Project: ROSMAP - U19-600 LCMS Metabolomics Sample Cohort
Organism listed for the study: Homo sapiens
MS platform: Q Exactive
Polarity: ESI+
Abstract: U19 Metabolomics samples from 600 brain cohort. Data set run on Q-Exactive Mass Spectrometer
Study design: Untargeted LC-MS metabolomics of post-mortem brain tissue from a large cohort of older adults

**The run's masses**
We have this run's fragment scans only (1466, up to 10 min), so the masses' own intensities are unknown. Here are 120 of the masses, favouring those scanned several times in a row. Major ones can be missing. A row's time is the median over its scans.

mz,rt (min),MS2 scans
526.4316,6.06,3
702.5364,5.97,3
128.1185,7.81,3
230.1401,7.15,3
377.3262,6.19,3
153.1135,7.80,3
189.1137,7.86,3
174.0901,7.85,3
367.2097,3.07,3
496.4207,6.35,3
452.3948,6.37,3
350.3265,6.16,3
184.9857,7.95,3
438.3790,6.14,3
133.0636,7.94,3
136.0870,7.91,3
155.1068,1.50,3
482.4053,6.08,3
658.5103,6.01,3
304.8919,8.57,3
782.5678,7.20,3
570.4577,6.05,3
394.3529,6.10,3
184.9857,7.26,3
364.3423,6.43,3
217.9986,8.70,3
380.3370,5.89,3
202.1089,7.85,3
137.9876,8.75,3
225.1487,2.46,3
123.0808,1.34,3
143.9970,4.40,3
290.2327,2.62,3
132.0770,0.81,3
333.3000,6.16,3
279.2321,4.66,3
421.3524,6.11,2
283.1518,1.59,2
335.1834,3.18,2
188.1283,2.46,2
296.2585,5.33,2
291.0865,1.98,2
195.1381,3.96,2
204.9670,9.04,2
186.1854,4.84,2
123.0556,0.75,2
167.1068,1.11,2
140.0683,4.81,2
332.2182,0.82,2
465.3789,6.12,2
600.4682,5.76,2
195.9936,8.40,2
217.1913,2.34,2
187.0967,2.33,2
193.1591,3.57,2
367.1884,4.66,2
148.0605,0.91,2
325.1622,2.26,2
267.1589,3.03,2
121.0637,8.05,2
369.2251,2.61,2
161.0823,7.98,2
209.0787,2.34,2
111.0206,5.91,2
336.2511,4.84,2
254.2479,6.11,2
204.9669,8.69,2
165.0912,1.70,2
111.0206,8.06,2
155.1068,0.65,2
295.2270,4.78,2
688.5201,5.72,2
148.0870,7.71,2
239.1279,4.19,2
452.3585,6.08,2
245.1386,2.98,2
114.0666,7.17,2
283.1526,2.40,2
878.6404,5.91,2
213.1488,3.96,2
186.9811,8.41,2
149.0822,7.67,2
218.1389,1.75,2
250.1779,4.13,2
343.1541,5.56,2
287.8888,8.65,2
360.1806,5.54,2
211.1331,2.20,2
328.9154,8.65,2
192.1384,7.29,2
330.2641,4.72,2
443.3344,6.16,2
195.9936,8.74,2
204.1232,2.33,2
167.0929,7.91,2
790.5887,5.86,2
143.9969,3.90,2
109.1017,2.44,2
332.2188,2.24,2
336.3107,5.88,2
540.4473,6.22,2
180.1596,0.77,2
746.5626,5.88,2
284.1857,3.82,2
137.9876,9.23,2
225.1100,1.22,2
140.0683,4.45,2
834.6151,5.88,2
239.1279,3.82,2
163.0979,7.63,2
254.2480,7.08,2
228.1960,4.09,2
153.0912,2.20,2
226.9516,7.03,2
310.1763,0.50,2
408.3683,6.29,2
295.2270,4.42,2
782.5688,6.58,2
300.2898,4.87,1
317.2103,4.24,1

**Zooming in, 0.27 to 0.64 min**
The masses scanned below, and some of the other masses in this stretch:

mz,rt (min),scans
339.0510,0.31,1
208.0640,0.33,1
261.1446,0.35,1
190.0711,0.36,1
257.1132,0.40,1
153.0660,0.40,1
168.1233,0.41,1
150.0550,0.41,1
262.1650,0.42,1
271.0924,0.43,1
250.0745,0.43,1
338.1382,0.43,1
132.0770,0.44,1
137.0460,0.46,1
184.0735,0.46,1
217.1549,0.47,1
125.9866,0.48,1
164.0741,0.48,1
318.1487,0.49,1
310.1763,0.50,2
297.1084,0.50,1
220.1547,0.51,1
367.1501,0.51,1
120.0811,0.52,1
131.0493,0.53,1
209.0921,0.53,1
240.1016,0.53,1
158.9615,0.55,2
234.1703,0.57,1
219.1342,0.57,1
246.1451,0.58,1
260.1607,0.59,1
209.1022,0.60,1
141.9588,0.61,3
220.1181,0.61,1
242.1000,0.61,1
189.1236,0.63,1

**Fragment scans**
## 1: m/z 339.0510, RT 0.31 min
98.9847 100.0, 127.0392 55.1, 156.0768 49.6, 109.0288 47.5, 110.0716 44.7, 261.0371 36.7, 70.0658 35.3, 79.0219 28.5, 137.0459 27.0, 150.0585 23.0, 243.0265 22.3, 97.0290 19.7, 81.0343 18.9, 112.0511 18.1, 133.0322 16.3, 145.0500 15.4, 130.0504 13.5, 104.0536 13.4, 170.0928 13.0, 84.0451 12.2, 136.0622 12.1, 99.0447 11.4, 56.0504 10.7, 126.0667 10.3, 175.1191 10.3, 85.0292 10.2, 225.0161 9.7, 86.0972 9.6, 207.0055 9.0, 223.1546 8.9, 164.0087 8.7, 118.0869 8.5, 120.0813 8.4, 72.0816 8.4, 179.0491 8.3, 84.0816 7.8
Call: By mass alone: 145.0500 C6H9O4+, 137.0459 C5H5N4O+, 136.0622 C5H6N5+, 130.0504 C5H8NO3+, 127.0392 C6H7O3+, 126.0667 C5H8N3O+, 120.0813 C8H10N+, 118.0869 C5H12NO2+, 112.0511 C4H6N3O+, 110.0716 C5H8N3+, 109.0288 C6H5O2+, 99.0447 C5H7O2+, 97.0290 C5H5O2+, 86.0972 C5H12N+, 85.0292 C4H5O2+, 84.0451 C4H6NO+. Possible markers: 110.0716 (histidine immonium).

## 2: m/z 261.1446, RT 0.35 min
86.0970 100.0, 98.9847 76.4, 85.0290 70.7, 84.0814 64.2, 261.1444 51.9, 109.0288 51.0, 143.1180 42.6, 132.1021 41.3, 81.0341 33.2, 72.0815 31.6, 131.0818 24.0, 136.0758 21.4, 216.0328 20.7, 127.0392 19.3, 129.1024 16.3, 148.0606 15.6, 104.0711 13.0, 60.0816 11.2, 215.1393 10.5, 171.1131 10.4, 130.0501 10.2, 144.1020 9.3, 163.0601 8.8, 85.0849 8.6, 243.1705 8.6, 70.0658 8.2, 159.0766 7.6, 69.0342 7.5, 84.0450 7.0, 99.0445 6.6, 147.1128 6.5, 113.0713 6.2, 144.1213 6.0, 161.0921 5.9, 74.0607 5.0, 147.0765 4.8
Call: Ion C11H21N2O5+, likely [M+H]+ of C11H20N2O5; structure open. (p = 0.77). Class: Carboxylic acids and derivatives.
Annotated peaks: m/z 60.0816 C3H10N+; m/z 69.0342 C4H5O+; m/z 70.0658 C4H8N+; m/z 72.0815 C4H10N+; m/z 74.0607 C3H8NO+; m/z 81.0341 C5H5O+; m/z 84.0450 C4H6NO+; m/z 84.0814 C5H10N+; m/z 85.0290 C4H5O2+; m/z 86.0970 C5H12N+; m/z 99.0445 C5H7O2+; m/z 104.0711 C4H10NO2+; m/z 109.0288 C6H5O2+; m/z 113.0713 C5H9N2O+; m/z 127.0392 C6H7O3+; m/z 129.1024 C6H13N2O+; m/z 130.0501 C5H8NO3+; m/z 131.0818 C5H11N2O2+; m/z 132.1021 C6H14NO2+; m/z 136.0758 C8H10NO+; m/z 143.1180 C7H15N2O+; m/z 144.1020 C7H14NO2+; m/z 147.0765 C5H11N2O3+; m/z 147.1128 C6H15N2O2+; m/z 148.0606 C5H10NO4+; m/z 159.0766 C6H11N2O3+; m/z 161.0921 C6H13N2O3+; m/z 163.0601 C6H11O5+; m/z 171.1131 C8H15N2O2+; m/z 215.1393 C10H19N2O3+; m/z 261.1444 C11H21N2O5+ precursor

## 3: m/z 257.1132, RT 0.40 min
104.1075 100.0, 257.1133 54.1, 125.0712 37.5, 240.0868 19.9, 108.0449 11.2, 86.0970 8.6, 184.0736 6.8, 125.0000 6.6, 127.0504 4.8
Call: [M+H]+ of C11H16N2O5; best candidate, uncertain: 1-(beta-Ribofuranosyl)-1,4-dihydronicotinamide, NC(=O)C1=CN(C2OC(CO)C(O)C2O)C=CC1. (p = 0.61).
Chance of each structure for C11H16N2O5 [M+H]+: 1-(beta-Ribofuranosyl)-1,4-dihydronicotinamide, NC(=O)C1=CN(C2OC(CO)C(O)C2O)C=CC1 (0.61); not listed (0.39)
Annotated peaks: m/z 86.0970 C5H12N+; m/z 104.1075 C5H14NO+; m/z 108.0449 C6H6NO+; m/z 125.0712 C6H9N2O+; m/z 127.0504 C5H7N2O2+; m/z 240.0868 C11H14NO5+; m/z 257.1133 C11H17N2O5+ precursor

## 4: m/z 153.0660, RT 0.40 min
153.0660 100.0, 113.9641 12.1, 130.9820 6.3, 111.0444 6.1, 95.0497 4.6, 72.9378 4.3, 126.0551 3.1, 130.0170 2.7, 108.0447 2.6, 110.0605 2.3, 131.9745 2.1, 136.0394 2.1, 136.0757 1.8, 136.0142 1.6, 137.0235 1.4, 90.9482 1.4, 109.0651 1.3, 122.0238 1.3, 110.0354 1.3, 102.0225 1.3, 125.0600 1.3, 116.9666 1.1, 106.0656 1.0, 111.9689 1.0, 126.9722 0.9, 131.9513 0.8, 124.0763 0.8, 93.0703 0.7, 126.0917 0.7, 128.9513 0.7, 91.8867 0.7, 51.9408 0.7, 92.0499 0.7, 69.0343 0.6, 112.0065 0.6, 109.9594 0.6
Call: Ion C7H9N2O2+, likely [M+H]+ of C7H8N2O2; structure open.

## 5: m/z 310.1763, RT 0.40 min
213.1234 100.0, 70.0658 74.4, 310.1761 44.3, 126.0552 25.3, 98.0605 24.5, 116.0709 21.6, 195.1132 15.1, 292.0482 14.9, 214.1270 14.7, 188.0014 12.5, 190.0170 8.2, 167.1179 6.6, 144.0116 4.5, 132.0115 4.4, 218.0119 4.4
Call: [M+H]+ of C15H23N3O4; probably Pro-Pro-Pro, O=C(O)C1CCCN1C(=O)C1CCCN1C(=O)C1CCCN1 or a near isomer. (p = 0.76). Class: Polypeptides.
Annotated peaks: m/z 70.0658 C4H8N+; m/z 98.0605 C5H8NO+; m/z 116.0709 C5H10NO2+; m/z 126.0552 C6H8NO2+; m/z 167.1179 C9H15N2O+; m/z 195.1132 C10H15N2O2+; m/z 213.1234 C10H17N2O3+; m/z 310.1761 C15H24N3O4+ precursor

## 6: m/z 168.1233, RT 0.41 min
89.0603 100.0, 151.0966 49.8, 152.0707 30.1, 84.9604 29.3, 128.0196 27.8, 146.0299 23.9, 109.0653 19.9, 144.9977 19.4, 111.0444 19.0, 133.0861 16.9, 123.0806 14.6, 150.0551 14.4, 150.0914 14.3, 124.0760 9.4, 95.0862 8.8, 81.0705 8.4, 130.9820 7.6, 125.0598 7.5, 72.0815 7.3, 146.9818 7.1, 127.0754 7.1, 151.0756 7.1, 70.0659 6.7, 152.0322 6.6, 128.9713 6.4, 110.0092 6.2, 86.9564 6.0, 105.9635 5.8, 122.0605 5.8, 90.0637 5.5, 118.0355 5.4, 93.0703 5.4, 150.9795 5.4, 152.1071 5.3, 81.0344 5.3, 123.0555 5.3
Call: [M+NH4]+ of C6H14O4; best candidate, uncertain: Triethylene glycol, OCCOCCOCCO.

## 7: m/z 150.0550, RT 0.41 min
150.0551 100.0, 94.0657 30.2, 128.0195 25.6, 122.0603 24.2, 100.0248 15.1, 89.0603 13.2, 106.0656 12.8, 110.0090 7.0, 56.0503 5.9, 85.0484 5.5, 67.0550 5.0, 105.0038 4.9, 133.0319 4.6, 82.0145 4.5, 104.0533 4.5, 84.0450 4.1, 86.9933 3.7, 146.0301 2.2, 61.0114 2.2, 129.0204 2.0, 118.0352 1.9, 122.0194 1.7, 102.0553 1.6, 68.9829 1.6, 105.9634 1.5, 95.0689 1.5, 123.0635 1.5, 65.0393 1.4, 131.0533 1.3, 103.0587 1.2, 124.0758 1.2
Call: Composition C8H8NO2+; not identified further.

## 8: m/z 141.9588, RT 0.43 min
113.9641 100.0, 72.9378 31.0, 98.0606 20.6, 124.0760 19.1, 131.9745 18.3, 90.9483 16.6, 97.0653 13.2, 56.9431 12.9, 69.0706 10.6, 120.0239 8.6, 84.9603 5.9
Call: Likely inorganic or metal-containing ion. (p = 0.80)

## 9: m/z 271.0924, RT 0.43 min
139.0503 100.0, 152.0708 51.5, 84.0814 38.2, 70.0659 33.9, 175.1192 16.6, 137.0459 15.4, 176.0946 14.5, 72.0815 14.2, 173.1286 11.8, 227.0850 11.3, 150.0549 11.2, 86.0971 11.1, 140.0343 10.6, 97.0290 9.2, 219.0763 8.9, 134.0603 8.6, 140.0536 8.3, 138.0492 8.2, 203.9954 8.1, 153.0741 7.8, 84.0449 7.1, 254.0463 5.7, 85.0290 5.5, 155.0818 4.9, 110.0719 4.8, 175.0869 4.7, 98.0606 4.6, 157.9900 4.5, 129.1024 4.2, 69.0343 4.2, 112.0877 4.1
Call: Ion C11H15N2O6+, likely [M+H]+ of C11H14N2O6; structure open. (p = 0.78).
Chance of each structure for C11H14N2O6 [M+H]+: 1 Beta-ribofuranosylpyridin-4-one 3-carboxamide, NC(=O)c1cn(C2OC(CO)C(O)C2O)ccc1=O (0.13); not listed (0.87)
Annotated peaks: m/z 69.0343 C4H5O+; m/z 70.0659 C4H8N+; m/z 72.0815 C4H10N+; m/z 84.0449 C4H6NO+; m/z 84.0814 C5H10N+; m/z 85.0290 C4H5O2+; m/z 86.0971 C5H12N+; m/z 97.0290 C5H5O2+; m/z 98.0606 C5H8NO+; m/z 134.0603 C8H8NO+; m/z 139.0503 C6H7N2O2+; m/z 140.0343 C6H6NO3+; m/z 150.0549 C8H8NO2+; m/z 152.0708 C8H10NO2+; m/z 155.0818 C7H11N2O2+; m/z 175.0869 C10H11N2O+; m/z 176.0946 C10H12N2O+•

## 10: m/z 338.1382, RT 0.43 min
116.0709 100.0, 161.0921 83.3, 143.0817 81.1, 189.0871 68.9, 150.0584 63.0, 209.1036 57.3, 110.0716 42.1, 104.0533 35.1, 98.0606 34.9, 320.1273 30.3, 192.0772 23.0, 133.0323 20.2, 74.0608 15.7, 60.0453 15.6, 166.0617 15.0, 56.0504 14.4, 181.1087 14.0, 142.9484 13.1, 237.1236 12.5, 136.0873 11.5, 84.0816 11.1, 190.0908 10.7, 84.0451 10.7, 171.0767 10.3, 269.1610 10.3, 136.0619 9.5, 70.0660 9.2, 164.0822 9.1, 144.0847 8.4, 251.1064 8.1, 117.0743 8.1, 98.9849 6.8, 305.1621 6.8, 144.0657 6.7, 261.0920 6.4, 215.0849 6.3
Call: Tentatively Ser-Thr-Met, CSCCC(NC(=O)C(NC(=O)C(N)CO)C(C)O)C(=O)O or a related isomer (C12H23N3O6S, [M+H]+). (p = 0.52). Class: Carboxylic acids and derivatives.
Chance of each structure for C12H23N3O6S [M+H]+: Ser-Thr-Met, CSCCC(NC(=O)C(NC(=O)C(N)CO)C(C)O)C(=O)O (0.41); not listed (0.59)
Annotated peaks: m/z 56.0504 C3H6N+; m/z 60.0453 C2H6NO+; m/z 70.0660 C4H8N+; m/z 74.0608 C3H8NO+; m/z 84.0451 C4H6NO+; m/z 84.0816 C5H10N+; m/z 98.0606 C5H8NO+; m/z 104.0533 C4H10NS+; m/z 110.0716 C5H8N3+; m/z 116.0709 C5H10NO2+; m/z 133.0323 C5H9O2S+; m/z 136.0873 C7H10N3+; m/z 143.0817 C6H11N2O2+; m/z 144.0657 C6H10NO3+; m/z 150.0584 C5H12NO2S+; m/z 161.0921 C6H13N2O3+; m/z 164.0822 C8H10N3O+; m/z 166.0617 C7H8N3O2+; m/z 171.0767 C7H11N2O3+; m/z 189.0871 C7H13N2O4+; m/z 192.0772 C9H10N3O2+; m/z 209.1036 C8H17O6+; m/z 215.0849 C9H15N2O2S+; m/z 237.1236 C12H17N2O3+; m/z 251.1064 C9H19N2O4S+; m/z 261.0920 C10H17N2O4S+

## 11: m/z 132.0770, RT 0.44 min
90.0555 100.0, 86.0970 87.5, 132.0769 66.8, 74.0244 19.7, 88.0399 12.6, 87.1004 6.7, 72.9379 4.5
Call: Likely Creatine, CN(CC(=O)O)C(=N)N (C4H9N3O2, [M+H]+). (p = 0.85). Class: Carboxylic acids and derivatives.
Chance of each structure for C4H9N3O2 [M+H]+: Creatine, CN(CC(=O)O)C(=N)N (0.85); not listed (0.15)
Annotated peaks: m/z 74.0244 C2H4NO2+; m/z 88.0399 C3H6NO2+; m/z 90.0555 C3H8NO2+; m/z 132.0769 C4H10N3O2+ precursor

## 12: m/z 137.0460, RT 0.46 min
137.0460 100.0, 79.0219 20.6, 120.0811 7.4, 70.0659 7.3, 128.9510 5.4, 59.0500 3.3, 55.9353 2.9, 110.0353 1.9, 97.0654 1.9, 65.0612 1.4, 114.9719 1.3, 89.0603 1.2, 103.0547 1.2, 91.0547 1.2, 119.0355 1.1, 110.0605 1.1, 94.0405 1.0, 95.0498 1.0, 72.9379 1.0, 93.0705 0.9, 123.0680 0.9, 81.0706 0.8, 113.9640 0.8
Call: Best ion formula, uncertain: C5H5N4O+.

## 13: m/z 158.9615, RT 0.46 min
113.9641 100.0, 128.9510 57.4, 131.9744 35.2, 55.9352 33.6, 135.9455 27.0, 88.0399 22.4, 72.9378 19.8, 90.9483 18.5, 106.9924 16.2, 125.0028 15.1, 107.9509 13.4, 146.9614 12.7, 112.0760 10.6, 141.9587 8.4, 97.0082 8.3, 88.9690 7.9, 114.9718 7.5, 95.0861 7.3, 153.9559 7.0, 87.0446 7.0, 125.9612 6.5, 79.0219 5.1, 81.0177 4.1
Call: Likely salt cluster ion. (p = 0.80)

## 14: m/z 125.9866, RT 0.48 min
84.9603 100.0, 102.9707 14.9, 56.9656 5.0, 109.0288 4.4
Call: Likely calcium adduct ion: CaC3H4NO2+. (p = 0.65)

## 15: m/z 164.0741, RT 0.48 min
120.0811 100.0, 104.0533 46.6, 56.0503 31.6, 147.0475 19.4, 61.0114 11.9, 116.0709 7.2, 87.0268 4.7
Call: Composition C6H14NO2S+; not identified further. (p = 1.00). Class: Carboxylic acids and derivatives.
Annotated peaks: m/z 56.0503 C3H6N+; m/z 61.0114 C2H5S+; m/z 87.0268 C4H7S+; m/z 104.0533 C4H10NS+; m/z 116.0709 C5H10NO2+; m/z 147.0475 C6H11O2S+

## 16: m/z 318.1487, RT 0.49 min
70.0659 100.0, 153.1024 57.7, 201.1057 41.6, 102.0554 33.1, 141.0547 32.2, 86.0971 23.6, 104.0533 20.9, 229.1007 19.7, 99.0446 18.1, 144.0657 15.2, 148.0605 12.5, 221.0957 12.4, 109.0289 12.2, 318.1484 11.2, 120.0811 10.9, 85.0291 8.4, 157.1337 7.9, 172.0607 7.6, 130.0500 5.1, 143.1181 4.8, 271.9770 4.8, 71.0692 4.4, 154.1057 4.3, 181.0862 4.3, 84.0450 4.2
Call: Tentatively Pro-Met-Ala, CSCCC(NC(=O)C1CCCN1)C(=O)NC(C)C(=O)O or a related isomer (C13H23N3O4S, [M+H]+). (p = 0.62).
Annotated peaks: m/z 70.0659 C4H8N+; m/z 84.0450 C4H6NO+; m/z 85.0291 C4H5O2+; m/z 86.0971 C5H12N+; m/z 99.0446 C5H7O2+; m/z 102.0554 C4H8NO2+; m/z 104.0533 C4H10NS+; m/z 109.0289 C6H5O2+; m/z 120.0811 C8H10N+; m/z 130.0500 C5H8NO3+; m/z 141.0547 C7H9O3+; m/z 143.1181 C7H15N2O+; m/z 144.0657 C6H10NO3+; m/z 148.0605 C5H10NO4+; m/z 153.1024 C8H13N2O+; m/z 157.1337 C8H17N2O+; m/z 172.0607 C7H10NO4+; m/z 181.0862 C10H13O3+; m/z 201.1057 C9H17N2OS+; m/z 221.0957 C8H17N2O3S+; m/z 229.1007 C10H17N2O2S+; m/z 318.1484 C13H24N3O4S+ precursor

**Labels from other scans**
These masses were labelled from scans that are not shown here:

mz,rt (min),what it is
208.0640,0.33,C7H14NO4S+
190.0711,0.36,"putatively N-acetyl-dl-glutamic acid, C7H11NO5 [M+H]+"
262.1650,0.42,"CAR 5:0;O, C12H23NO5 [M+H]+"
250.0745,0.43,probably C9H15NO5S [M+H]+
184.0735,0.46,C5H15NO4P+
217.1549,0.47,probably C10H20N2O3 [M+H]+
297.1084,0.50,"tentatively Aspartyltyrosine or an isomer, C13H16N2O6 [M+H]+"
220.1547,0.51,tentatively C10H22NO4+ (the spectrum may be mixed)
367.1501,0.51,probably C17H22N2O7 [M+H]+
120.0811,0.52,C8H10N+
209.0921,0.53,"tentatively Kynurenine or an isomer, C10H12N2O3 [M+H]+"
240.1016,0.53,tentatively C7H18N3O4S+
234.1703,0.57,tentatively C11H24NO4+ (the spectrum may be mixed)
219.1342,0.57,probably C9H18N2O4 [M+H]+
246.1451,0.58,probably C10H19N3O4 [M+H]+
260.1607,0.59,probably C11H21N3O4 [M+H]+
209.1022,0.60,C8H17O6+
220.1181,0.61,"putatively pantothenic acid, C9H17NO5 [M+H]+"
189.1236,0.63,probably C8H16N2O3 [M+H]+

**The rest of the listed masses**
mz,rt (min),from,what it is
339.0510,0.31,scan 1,not assigned
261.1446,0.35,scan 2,probably C11H20N2O5 [M+H]+
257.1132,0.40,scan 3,"tentatively 1-(beta-Ribofuranosyl)-1,4-dihydronicotinamide, C11H16N2O5 [M+H]+"
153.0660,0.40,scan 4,probably C7H8N2O2 [M+H]+
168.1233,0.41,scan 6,"tentatively Triethylene glycol, C6H14O4 [M+NH4]+, usually a lab contaminant"
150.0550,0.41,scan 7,probably C8H8NO2+
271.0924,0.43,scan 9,probably C11H14N2O6 [M+H]+
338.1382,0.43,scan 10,"tentatively Ser-Thr-Met or an isomer, C12H23N3O6S [M+H]+"
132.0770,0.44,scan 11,"likely Creatine, C4H9N3O2 [M+H]+"
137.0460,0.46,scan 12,tentatively C5H5N4O+
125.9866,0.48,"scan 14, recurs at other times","probably a calcium adduct ion (perhaps background, or a peak's tail)"
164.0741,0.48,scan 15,C6H14NO2S+
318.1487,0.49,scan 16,"tentatively Pro-Met-Ala or an isomer, C13H23N3O4S [M+H]+"
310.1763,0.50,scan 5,"likely Pro-Pro-Pro or an isomer, C15H23N3O4 [M+H]+"
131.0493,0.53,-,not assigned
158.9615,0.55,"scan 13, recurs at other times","probably a salt cluster ion (perhaps background, or a peak's tail)"
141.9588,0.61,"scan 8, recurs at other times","probably an inorganic or metal-containing ion (perhaps background, or a peak's tail)"
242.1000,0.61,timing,probably [M+Na]+ of the molecule that gives 220.1181 (putatively pantothenic acid)

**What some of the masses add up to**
- At 0.61 min, 2 masses probably come from one molecule, putatively pantothenic acid (C9H17NO5): 220.1181 [M+H]+ and 242.1000 [M+Na]+.